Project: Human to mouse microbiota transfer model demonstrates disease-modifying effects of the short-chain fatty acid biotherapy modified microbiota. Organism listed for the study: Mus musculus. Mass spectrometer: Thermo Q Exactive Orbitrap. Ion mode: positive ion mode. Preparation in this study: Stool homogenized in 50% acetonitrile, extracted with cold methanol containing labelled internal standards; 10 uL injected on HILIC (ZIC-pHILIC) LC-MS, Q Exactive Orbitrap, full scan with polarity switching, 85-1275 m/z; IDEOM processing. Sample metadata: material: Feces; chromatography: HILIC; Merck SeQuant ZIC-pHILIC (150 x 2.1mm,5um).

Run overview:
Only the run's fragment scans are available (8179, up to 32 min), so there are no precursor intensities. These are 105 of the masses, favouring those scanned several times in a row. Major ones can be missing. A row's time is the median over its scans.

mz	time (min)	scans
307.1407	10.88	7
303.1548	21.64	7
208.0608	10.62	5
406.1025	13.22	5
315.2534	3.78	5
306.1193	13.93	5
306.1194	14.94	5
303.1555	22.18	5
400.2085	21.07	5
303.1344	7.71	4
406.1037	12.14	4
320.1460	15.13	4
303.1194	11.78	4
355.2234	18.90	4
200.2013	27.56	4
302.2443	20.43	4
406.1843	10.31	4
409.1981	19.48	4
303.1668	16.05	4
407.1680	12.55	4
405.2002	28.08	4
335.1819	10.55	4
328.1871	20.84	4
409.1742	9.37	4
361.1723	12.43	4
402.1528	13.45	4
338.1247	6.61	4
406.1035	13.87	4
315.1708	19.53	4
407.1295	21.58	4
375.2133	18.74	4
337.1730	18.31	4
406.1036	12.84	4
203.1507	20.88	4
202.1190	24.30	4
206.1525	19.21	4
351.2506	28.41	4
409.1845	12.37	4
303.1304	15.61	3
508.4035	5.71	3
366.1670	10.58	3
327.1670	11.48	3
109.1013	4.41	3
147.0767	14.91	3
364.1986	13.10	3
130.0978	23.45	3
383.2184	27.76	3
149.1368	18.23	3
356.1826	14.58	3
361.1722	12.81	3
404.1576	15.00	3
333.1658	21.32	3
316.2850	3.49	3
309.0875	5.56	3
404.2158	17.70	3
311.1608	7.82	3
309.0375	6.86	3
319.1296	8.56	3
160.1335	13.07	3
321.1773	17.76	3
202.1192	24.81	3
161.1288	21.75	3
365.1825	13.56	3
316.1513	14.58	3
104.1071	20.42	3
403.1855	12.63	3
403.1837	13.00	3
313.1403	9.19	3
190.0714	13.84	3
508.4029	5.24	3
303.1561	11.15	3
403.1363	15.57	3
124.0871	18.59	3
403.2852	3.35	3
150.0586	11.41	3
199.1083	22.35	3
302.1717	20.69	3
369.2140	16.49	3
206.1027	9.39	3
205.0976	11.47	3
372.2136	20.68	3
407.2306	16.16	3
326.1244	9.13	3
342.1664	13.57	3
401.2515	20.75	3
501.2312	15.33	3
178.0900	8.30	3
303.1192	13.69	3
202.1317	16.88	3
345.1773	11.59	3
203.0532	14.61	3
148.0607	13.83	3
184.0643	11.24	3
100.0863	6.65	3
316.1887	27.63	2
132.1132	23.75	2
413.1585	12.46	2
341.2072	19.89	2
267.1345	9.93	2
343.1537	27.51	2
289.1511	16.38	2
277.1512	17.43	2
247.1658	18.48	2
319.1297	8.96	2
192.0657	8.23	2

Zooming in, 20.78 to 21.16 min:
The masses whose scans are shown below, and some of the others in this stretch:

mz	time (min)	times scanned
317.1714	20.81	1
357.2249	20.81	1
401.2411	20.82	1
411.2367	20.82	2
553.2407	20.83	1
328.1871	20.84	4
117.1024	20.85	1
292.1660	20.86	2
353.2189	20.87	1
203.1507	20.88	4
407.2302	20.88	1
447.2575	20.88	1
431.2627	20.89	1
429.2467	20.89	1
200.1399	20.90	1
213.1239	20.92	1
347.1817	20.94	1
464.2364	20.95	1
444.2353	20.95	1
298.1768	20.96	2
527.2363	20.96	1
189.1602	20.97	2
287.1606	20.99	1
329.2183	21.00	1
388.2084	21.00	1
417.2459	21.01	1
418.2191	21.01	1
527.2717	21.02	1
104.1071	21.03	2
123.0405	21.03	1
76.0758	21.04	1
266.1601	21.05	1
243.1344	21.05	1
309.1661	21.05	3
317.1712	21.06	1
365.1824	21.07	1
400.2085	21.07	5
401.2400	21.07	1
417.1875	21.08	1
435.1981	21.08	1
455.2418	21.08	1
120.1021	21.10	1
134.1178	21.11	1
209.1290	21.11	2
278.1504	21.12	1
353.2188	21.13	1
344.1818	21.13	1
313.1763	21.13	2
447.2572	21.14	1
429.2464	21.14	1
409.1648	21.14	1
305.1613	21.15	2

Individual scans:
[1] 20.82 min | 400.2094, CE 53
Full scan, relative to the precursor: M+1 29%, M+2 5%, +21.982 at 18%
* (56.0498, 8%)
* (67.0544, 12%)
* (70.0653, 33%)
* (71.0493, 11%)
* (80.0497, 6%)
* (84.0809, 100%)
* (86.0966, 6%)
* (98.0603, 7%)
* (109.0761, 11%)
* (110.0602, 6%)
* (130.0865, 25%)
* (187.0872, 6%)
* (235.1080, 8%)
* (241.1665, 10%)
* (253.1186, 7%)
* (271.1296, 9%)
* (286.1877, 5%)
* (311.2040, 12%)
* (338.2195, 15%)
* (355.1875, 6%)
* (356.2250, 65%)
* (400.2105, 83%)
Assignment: Small ions: 130.0865 C6H12NO2+, 110.0602 C6H8NO+, 109.0761 C6H9N2+, 98.0603 C5H8NO+, 86.0966 C5H12N+, 84.0809 C5H10N+, 80.0497 C5H6N+, 71.0493 C4H7O+, 70.0653 C4H8N+, 67.0544 C5H7+, 56.0498 C3H6N+. Commonly read as 84.0809 (lysine or pipecolate immonium), 70.0653 (proline immonium), though other structures fit.

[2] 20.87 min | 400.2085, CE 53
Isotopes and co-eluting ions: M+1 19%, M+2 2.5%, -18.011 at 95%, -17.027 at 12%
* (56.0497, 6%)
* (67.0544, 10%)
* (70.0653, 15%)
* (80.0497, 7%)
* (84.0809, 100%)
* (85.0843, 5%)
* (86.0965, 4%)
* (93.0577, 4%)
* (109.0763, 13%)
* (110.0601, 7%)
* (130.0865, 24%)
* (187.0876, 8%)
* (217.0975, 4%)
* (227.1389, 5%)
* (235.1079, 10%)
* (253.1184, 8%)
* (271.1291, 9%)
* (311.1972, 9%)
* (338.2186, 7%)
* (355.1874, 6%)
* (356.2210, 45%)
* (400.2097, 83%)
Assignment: Small ions: 130.0865 C6H12NO2+, 110.0601 C6H8NO+, 109.0763 C6H9N2+, 84.0809 C5H10N+, 80.0497 C5H6N+, 70.0653 C4H8N+, 67.0544 C5H7+, 56.0497 C3H6N+. Commonly read as 84.0809 (lysine or pipecolate immonium), 70.0653 (proline immonium), though other structures fit.

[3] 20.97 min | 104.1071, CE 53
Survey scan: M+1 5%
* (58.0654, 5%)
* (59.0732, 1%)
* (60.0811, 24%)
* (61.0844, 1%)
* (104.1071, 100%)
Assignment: C5H14NO, seen as [M]+; assigned to Choline, C[N+](C)(C)CCO. (p = 0.93). Class: Organonitrogen compounds.
Chance of each structure for C5H14NO [M]+: Choline, C[N+](C)(C)CCO 93% | not listed 7%
Peak assignments: m/z 58.0654 C3H8N+ dimethyliminium | m/z 60.0811 C3H10N+ protonated trimethylamine | m/z 104.1071 C5H14NO+ (precursor)

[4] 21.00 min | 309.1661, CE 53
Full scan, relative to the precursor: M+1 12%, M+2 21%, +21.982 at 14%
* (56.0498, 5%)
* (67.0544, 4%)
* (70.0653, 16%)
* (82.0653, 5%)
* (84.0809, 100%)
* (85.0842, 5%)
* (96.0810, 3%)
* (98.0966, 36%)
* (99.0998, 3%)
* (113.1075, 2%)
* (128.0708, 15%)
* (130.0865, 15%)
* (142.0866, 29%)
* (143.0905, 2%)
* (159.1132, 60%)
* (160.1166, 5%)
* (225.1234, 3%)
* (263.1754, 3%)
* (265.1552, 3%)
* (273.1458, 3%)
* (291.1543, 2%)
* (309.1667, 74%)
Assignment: Ion C12H25N2O7+, likely [M+H]+ of C12H24N2O7; structure open. (p = 0.99). Class: Carboxylic acids and derivatives.
Chance of each structure for C12H24N2O7 [M+H]+: fructosyl-lysine, NC(CCCCNCC(=O)C(O)C(O)C(O)CO)C(=O)O 16% | e-Fructoselysine, NC(CCCCNCC1(O)OC(CO)C(O)C1O)C(=O)O 5% | NC(CCCCNCC1(O)OCC(O)C(O)C1O)C(=O)O 4% | NCCCCC(NCC1(O)OCC(O)C(O)C1O)C(=O)O 3% | not listed 72%
Peak assignments: m/z 56.0498 C3H6N+ | m/z 67.0544 C5H7+ | m/z 70.0653 C4H8N+ | m/z 82.0653 C5H8N+ | m/z 84.0809 C5H10N+ | m/z 98.0966 C6H12N+ | m/z 128.0708 C6H10NO2+ | m/z 130.0865 C6H12NO2+ | m/z 142.0866 C7H12NO2+ | m/z 159.1132 C7H15N2O2+ | m/z 309.1667 C12H25N2O7+ (precursor)

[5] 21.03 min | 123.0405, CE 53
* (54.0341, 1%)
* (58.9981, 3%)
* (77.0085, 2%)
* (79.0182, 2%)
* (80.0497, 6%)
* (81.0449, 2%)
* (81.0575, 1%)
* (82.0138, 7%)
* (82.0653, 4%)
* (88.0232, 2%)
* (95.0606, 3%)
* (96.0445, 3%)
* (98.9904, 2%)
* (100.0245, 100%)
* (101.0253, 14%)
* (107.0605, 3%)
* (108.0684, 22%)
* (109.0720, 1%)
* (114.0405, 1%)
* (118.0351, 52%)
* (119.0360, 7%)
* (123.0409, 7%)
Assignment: Probably not a sample metabolite as such: magnesium adduct ion, MgC4H7N2O+. (p = 0.89) The spectrum may be mixed.

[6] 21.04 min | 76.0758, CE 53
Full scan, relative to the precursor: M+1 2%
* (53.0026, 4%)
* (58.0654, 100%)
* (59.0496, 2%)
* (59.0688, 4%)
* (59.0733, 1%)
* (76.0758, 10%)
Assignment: Ion C3H10NO+, likely [M+H]+ of C3H9NO; structure open. (p = 0.98). Class: Organonitrogen compounds.
Chance of each structure for C3H9NO [M+H]+: 1-Amino-2-propanol, CC(O)CN 39% | 3-Amino-1-propanol, NCCCO 10% | Alaninol, CC(N)CO 5% | not listed 46%
Peak assignments: m/z 58.0654 C3H8N+ | m/z 76.0758 C3H10NO+ (precursor)

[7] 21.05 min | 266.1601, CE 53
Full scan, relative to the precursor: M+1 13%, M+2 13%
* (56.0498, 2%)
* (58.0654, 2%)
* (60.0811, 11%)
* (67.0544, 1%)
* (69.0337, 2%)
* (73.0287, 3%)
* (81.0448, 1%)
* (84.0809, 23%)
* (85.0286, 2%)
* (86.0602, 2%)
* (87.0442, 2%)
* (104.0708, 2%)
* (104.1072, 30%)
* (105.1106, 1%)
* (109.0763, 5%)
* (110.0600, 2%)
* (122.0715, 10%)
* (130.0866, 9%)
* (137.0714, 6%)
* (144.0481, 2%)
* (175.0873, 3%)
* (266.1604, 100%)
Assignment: Tentative composition C11H24NO6+. The call may need more than this one scan. (p = 0.63).
Chance of each structure for C11H24NO6 [M]+: C[N+](C)(C)CCOC1OC(CO)C(O)C(O)C1O 26% | C[N+](C)(C)CCOCC1OC(O)C(O)C(O)C1O 3% | not listed 71%
Peak assignments: m/z 56.0498 C3H6N+ | m/z 58.0654 C3H8N+ | m/z 60.0811 C3H10N+ | m/z 67.0544 C5H7+ | m/z 69.0337 C4H5O+ | m/z 73.0287 C3H5O2+ | m/z 84.0809 C5H10N+ | m/z 85.0286 C4H5O2+ | m/z 86.0602 C4H8NO+ | m/z 87.0442 C4H7O2+ | m/z 104.0708 C4H10NO2+ | m/z 104.1072 C5H14NO+ | m/z 110.0600 C6H8NO+ | m/z 130.0866 C6H12NO2+ | m/z 266.1604 C11H24NO6+ (precursor)

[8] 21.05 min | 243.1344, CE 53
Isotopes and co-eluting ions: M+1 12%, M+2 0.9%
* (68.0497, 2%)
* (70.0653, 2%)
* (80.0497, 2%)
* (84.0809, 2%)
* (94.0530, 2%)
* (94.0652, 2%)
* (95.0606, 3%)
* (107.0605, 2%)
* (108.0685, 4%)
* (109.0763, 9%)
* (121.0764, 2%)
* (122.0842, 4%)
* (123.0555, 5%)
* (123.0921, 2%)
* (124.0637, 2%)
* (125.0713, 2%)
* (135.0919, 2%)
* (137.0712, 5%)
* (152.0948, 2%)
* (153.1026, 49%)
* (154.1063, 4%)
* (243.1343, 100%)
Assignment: The ion is C11H19N2O4+. (p = 0.97).
Peak assignments: m/z 68.0497 C4H6N+ | m/z 84.0809 C5H10N+ | m/z 95.0606 C5H7N2+ | m/z 107.0605 C6H7N2+ | m/z 109.0763 C6H9N2+ | m/z 123.0555 C6H7N2O+ | m/z 123.0921 C7H11N2+ | m/z 125.0713 C6H9N2O+ | m/z 137.0712 C7H9N2O+ | m/z 153.1026 C8H13N2O+ | m/z 243.1343 C11H19N2O4+ (precursor)

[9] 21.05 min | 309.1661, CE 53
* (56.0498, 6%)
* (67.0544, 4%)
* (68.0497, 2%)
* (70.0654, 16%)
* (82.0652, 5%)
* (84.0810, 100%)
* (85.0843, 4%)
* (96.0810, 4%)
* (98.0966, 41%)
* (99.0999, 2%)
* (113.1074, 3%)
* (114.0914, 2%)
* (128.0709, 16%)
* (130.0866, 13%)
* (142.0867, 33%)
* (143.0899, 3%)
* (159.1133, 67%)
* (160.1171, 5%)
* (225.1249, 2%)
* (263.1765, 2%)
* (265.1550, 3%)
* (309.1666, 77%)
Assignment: Ion C12H25N2O7+, likely [M+H]+ of C12H24N2O7; structure open. (p = 0.99). Class: Carboxylic acids and derivatives.
Chance of each structure for C12H24N2O7 [M+H]+: fructosyl-lysine, NC(CCCCNCC(=O)C(O)C(O)C(O)CO)C(=O)O 16% | e-Fructoselysine, NC(CCCCNCC1(O)OC(CO)C(O)C1O)C(=O)O 5% | NC(CCCCNCC1(O)OCC(O)C(O)C1O)C(=O)O 4% | NCCCCC(NCC1(O)OCC(O)C(O)C1O)C(=O)O 3% | not listed 72%
Peak assignments: m/z 56.0498 C3H6N+ | m/z 70.0654 C4H8N+ | m/z 82.0652 C5H8N+ | m/z 84.0810 C5H10N+ | m/z 96.0810 C6H10N+ | m/z 98.0966 C6H12N+ | m/z 128.0709 C6H10NO2+ | m/z 130.0866 C6H12NO2+ | m/z 142.0867 C7H12NO2+ | m/z 159.1133 C7H15N2O2+ | m/z 309.1666 C12H25N2O7+ (precursor)

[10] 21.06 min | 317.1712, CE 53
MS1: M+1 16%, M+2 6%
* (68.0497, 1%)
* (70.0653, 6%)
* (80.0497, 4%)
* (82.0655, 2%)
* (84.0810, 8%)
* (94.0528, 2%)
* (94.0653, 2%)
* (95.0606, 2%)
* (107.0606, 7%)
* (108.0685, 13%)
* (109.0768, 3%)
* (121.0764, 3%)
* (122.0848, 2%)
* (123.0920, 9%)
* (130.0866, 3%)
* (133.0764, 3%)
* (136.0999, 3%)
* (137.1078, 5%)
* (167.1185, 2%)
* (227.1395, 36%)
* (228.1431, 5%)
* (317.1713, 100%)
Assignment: Tentative composition C14H25N2O6+. (p = 0.50).
Peak assignments: m/z 68.0497 C4H6N+ | m/z 70.0653 C4H8N+ | m/z 80.0497 C5H6N+ | m/z 82.0655 C5H8N+ | m/z 84.0810 C5H10N+ | m/z 94.0653 C6H8N+ | m/z 95.0606 C5H7N2+ | m/z 107.0606 C6H7N2+ | m/z 108.0685 C6H8N2+• | m/z 109.0768 C6H9N2+ | m/z 121.0764 C7H9N2+ | m/z 123.0920 C7H11N2+ | m/z 130.0866 C6H12NO2+ | m/z 133.0764 C8H9N2+ | m/z 137.1078 C8H13N2+ | m/z 167.1185 C9H15N2O+ | m/z 227.1395 C11H19N2O3+ | m/z 317.1713 C14H25N2O6+ (precursor)

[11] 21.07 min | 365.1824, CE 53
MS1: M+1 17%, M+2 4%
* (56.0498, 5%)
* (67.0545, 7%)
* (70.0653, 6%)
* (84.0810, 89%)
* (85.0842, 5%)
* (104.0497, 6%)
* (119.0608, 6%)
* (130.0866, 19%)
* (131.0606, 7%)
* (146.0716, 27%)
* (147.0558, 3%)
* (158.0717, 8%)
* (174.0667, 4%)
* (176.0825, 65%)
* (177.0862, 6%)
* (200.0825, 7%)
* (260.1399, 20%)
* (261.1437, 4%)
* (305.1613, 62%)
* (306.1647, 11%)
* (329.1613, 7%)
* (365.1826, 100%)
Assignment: Precursor loses C2H4O2 to 305.1613. Tentative formulas, best first: C17H25N4O5+ 0.62. Top candidate: [M+H]+ of C17H24N4O5. Assuming C17H25N4O5+: fragments: 329.1613 C17H21N4O3+, 305.1613 C15H21N4O3+, 260.1399 C14H18N3O2+, 200.0825 C11H10N3O+, 176.0825 C9H10N3O+, 174.0667 C9H8N3O+, 158.0717 C9H8N3+, 146.0716 C8H8N3+, 131.0606 C8H7N2+, 130.0866 C6H12NO2+, 119.0608 C7H7N2+, 104.0497 C7H6N+, 84.0810 C5H10N+, 70.0653 C4H8N+, 67.0545 C5H7+, 56.0498 C3H6N+.

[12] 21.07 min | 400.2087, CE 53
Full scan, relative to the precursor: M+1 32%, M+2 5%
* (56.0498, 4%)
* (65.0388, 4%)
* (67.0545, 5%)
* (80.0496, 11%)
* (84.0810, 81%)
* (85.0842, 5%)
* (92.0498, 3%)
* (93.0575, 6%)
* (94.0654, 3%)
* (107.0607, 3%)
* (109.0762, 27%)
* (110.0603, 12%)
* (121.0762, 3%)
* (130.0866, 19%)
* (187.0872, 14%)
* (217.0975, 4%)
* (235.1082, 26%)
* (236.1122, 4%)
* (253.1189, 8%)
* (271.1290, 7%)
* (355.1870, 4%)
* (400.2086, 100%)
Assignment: Tentative formulas, best first: C18H30N3O7+ 0.75. Top candidate: [M+H]+ of C18H29N3O7. Assuming C18H30N3O7+: fragment formulas: 355.1870 C17H27N2O6+, 271.1290 C12H19N2O5+, 253.1189 C12H17N2O4+, 235.1082 C12H15N2O3+, 217.0975 C12H13N2O2+, 187.0872 C11H11N2O+, 130.0866 C6H12NO2+, 110.0603 C6H8NO+, 109.0762 C6H9N2+, 107.0607 C6H7N2+, 84.0810 C5H10N+, 80.0496 C5H6N+, 67.0545 C5H7+, 65.0388 C5H5+, 56.0498 C3H6N+.

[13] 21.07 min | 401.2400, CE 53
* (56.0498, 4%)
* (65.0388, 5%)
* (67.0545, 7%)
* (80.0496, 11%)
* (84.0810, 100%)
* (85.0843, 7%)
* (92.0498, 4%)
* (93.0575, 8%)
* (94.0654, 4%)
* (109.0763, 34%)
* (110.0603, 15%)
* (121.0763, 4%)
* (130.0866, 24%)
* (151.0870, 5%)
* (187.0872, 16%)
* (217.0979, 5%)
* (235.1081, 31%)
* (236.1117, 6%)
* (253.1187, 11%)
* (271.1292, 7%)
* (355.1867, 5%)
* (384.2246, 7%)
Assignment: Tentative composition C18H33N4O6+. (p = 0.60) The spectrum may be mixed.
Peak assignments: m/z 56.0498 C3H6N+ | m/z 65.0388 C5H5+ | m/z 67.0545 C5H7+ | m/z 80.0496 C5H6N+ | m/z 84.0810 C5H10N+ | m/z 94.0654 C6H8N+ | m/z 109.0763 C6H9N2+ | m/z 110.0603 C6H8NO+ | m/z 130.0866 C6H12NO2+ | m/z 151.0870 C8H11N2O+ | m/z 187.0872 C11H11N2O+ | m/z 217.0979 C12H13N2O2+ | m/z 253.1187 C12H17N2O4+ | m/z 271.1292 C12H19N2O5+ | m/z 355.1867 C17H27N2O6+

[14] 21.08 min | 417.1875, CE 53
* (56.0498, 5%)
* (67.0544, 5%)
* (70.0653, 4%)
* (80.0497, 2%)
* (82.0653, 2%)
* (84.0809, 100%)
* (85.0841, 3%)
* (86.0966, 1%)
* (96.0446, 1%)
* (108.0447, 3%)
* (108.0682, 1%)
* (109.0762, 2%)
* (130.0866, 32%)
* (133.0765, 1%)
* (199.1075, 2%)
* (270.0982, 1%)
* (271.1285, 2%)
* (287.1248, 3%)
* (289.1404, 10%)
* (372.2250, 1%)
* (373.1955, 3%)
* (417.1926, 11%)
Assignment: Tentative formulas, best first: C18H29N2O9+ 0.91. Top candidate: [M+H]+ of C18H28N2O9. Assuming C18H29N2O9+: peaks explained: 289.1404 C12H21N2O6+, 130.0866 C6H12NO2+, 84.0809 C5H10N+, 67.0544 C5H7+, 56.0498 C3H6N+. The spectrum may be mixed.

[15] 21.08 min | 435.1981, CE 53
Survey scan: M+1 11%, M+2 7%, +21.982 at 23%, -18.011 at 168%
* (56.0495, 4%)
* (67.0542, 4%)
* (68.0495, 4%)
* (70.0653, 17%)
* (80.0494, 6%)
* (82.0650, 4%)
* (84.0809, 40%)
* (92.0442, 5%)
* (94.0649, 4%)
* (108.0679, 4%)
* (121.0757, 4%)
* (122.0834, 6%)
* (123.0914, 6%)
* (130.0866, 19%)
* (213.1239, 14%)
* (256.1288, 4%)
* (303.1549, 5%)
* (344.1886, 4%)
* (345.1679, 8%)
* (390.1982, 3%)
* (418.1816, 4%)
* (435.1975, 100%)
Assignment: Precursor loses C5H8O4 to 303.1549. Small ions: 130.0866 C6H12NO2+, 123.0914 C7H11N2+, 121.0757 C7H9N2+, 94.0649 C6H8N+, 84.0809 C5H10N+, 82.0650 C5H8N+, 80.0494 C5H6N+, 70.0653 C4H8N+, 68.0495 C4H6N+, 67.0542 C5H7+, 56.0495 C3H6N+. Commonly read as 84.0809 (lysine or pipecolate immonium), 70.0653 (proline immonium), though other structures fit.

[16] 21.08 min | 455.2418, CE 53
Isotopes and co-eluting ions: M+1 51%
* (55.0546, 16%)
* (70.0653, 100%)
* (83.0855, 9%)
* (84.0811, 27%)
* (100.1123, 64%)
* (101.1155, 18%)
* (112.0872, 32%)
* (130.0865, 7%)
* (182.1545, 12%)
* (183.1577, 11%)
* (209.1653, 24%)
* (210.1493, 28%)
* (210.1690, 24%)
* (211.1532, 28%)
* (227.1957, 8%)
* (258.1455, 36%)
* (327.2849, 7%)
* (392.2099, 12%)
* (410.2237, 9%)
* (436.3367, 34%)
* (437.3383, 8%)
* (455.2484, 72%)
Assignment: Small ions: 130.0865 C6H12NO2+, 112.0872 C5H10N3+, 100.1123 C6H14N+, 84.0811 C5H10N+, 83.0855 C6H11+, 70.0653 C4H8N+, 55.0546 C4H7+. Commonly read as 84.0811 (lysine or pipecolate immonium), 70.0653 (proline immonium), though other structures fit.

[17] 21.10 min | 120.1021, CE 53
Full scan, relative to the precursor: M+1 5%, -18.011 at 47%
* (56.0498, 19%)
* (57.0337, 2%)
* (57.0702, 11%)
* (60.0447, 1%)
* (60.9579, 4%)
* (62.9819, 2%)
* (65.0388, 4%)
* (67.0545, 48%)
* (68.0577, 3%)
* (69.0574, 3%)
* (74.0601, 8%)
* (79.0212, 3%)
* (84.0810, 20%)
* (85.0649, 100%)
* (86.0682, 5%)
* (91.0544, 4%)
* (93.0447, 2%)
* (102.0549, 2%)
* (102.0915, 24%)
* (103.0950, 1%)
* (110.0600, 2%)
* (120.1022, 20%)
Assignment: Ion C5H14NO2+, likely [M+H]+ of C5H13NO2; structure open. (p = 0.95). Class: Organooxygen compounds.
Chance of each structure for C5H13NO2 [M+H]+: 3-aminopentane-1,5-diol, NC(CCO)CCO 7% | 3-aminopentane-1,4-diol, CC(O)C(N)CCO 7% | not listed 86%
Peak assignments: m/z 56.0498 C3H6N+ | m/z 57.0702 C4H9+ | m/z 67.0545 C5H7+ | m/z 74.0601 C3H8NO+ | m/z 84.0810 C5H10N+ | m/z 85.0649 C5H9O+ | m/z 102.0915 C5H12NO+ | m/z 120.1022 C5H14NO2+ (precursor)

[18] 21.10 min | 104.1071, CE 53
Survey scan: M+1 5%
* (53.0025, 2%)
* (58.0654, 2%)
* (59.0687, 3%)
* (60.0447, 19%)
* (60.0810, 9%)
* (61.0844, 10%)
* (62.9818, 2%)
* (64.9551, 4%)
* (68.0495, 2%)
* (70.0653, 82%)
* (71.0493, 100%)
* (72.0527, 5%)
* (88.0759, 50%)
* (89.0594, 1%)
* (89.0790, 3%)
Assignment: The ion is C5H14NO+. (p = 0.98).
Peak assignments: m/z 60.0447 C2H6NO+ | m/z 60.0810 C3H10N+ | m/z 70.0653 C4H8N+ | m/z 88.0759 C4H10NO+

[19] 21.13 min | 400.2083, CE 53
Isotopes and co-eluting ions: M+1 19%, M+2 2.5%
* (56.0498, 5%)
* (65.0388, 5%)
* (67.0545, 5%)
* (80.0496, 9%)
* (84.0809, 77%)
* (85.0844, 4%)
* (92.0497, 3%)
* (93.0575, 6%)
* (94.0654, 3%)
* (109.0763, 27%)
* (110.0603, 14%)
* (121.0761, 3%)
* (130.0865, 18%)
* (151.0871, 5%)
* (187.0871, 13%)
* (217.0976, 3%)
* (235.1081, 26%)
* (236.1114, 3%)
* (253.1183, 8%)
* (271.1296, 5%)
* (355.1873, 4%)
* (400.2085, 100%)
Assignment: Tentative formulas, best first: C18H30N3O7+ 0.85. Top candidate: [M+H]+ of C18H29N3O7. Assuming C18H30N3O7+: assigned product ions: 355.1873 C17H27N2O6+, 271.1296 C12H19N2O5+, 253.1183 C12H17N2O4+, 235.1081 C12H15N2O3+, 217.0976 C12H13N2O2+, 187.0871 C11H11N2O+, 151.0871 C8H11N2O+, 130.0865 C6H12NO2+, 121.0761 C7H9N2+, 110.0603 C6H8NO+, 109.0763 C6H9N2+, 94.0654 C6H8N+, 92.0497 C6H6N+, 84.0809 C5H10N+, 80.0496 C5H6N+, 67.0545 C5H7+, 65.0388 C5H5+, 56.0498 C3H6N+.

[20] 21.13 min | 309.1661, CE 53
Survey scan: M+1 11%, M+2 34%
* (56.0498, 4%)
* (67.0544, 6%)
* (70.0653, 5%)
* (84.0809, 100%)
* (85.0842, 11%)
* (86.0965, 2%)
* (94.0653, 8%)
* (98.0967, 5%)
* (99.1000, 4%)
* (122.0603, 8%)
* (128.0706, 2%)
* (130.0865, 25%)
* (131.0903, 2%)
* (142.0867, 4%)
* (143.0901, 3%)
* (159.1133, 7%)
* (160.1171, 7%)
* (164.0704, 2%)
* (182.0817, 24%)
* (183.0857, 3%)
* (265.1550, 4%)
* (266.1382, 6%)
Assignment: Ion C12H25N2O7+, likely [M+H]+ of C12H24N2O7; structure open. (p = 0.85).
Chance of each structure for C12H24N2O7 [M+H]+: fructosyl-lysine, NC(CCCCNCC(=O)C(O)C(O)C(O)CO)C(=O)O 46% | NCCCCC(NCC1(O)OCC(O)C(O)C1O)C(=O)O 6% | NC(CCCCNC1OC(CO)C(O)C(O)C1O)C(=O)O 4% | NC(CCCCNCC1(O)OCC(O)C(O)C1O)C(=O)O 3% | e-Fructoselysine, NC(CCCCNCC1(O)OC(CO)C(O)C1O)C(=O)O 3% | not listed 38%
Peak assignments: m/z 56.0498 C3H6N+ | m/z 67.0544 C5H7+ | m/z 70.0653 C4H8N+ | m/z 84.0809 C5H10N+ | m/z 94.0653 C6H8N+ | m/z 98.0967 C6H12N+ | m/z 122.0603 C7H8NO+ | m/z 130.0865 C6H12NO2+ | m/z 159.1133 C7H15N2O2+ | m/z 182.0817 C9H12NO3+

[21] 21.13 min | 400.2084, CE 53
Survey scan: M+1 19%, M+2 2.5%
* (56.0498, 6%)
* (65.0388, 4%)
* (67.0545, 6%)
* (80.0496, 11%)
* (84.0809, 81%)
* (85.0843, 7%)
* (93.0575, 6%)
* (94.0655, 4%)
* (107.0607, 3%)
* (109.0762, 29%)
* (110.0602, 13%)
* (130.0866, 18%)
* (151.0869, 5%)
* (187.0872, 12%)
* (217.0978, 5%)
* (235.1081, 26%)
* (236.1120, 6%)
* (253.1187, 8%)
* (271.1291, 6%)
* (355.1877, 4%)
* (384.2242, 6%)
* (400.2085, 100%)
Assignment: Tentative formulas, best first: C18H30N3O7+ 0.73. Top candidate: [M+H]+ of C18H29N3O7. Assuming C18H30N3O7+: assigned product ions: 355.1877 C17H27N2O6+, 271.1291 C12H19N2O5+, 253.1187 C12H17N2O4+, 235.1081 C12H15N2O3+, 217.0978 C12H13N2O2+, 187.0872 C11H11N2O+, 151.0869 C8H11N2O+, 130.0866 C6H12NO2+, 110.0602 C6H8NO+, 109.0762 C6H9N2+, 107.0607 C6H7N2+, 94.0655 C6H8N+, 84.0809 C5H10N+, 80.0496 C5H6N+, 67.0545 C5H7+, 65.0388 C5H5+, 56.0498 C3H6N+.

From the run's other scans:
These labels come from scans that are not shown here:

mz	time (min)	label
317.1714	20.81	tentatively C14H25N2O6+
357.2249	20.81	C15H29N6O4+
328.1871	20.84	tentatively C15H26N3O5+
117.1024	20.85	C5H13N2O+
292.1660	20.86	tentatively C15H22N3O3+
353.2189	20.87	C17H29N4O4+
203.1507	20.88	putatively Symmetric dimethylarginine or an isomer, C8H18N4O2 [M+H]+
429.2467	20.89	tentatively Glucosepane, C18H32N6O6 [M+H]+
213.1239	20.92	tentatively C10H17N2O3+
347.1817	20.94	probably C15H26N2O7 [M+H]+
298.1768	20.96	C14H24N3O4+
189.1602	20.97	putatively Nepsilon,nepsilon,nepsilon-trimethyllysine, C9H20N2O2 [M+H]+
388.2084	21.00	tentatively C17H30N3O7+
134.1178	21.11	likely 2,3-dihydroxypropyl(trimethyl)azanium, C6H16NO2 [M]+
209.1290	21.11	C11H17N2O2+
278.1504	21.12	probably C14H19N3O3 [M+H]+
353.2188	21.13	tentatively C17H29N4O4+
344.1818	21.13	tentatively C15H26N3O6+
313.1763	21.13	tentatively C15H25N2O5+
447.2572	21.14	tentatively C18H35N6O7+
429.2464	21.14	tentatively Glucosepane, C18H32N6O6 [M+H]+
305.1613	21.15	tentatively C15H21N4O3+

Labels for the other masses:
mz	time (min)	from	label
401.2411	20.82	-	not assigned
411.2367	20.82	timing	probably [M+H-H2O]+ of the molecule that gives 429.2467 (tentatively Glucosepane)
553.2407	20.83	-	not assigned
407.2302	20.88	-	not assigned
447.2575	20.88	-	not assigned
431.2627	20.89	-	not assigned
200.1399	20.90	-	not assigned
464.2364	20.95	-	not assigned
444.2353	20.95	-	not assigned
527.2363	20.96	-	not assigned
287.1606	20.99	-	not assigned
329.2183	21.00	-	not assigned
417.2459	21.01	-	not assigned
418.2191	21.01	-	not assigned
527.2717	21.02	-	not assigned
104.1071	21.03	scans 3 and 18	Choline, C5H14NO [M]+
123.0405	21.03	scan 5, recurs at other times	probably a magnesium adduct ion (perhaps background, or a peak's tail)
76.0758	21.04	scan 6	probably C3H9NO [M+H]+
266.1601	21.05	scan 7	tentatively C11H24NO6+
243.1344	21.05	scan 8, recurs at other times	C11H19N2O4+ (perhaps background, or a peak's tail)
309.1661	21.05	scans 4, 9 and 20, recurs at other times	probably C12H24N2O7 [M+H]+ (perhaps background, or a peak's tail)
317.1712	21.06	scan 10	tentatively C14H25N2O6+
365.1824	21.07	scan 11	not assigned
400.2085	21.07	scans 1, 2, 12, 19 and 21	not assigned
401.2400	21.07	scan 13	tentatively C18H33N4O6+ (the spectrum may be mixed)
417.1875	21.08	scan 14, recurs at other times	not assigned (perhaps background, or a peak's tail)
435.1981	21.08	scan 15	not assigned
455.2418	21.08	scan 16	not assigned
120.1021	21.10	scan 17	probably C5H13NO2 [M+H]+
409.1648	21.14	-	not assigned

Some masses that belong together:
- At 20.89 min, 2 masses probably come from one molecule, tentatively Glucosepane (C18H32N6O6): 429.2467 [M+H]+ and 411.2367 [M+H-H2O]+.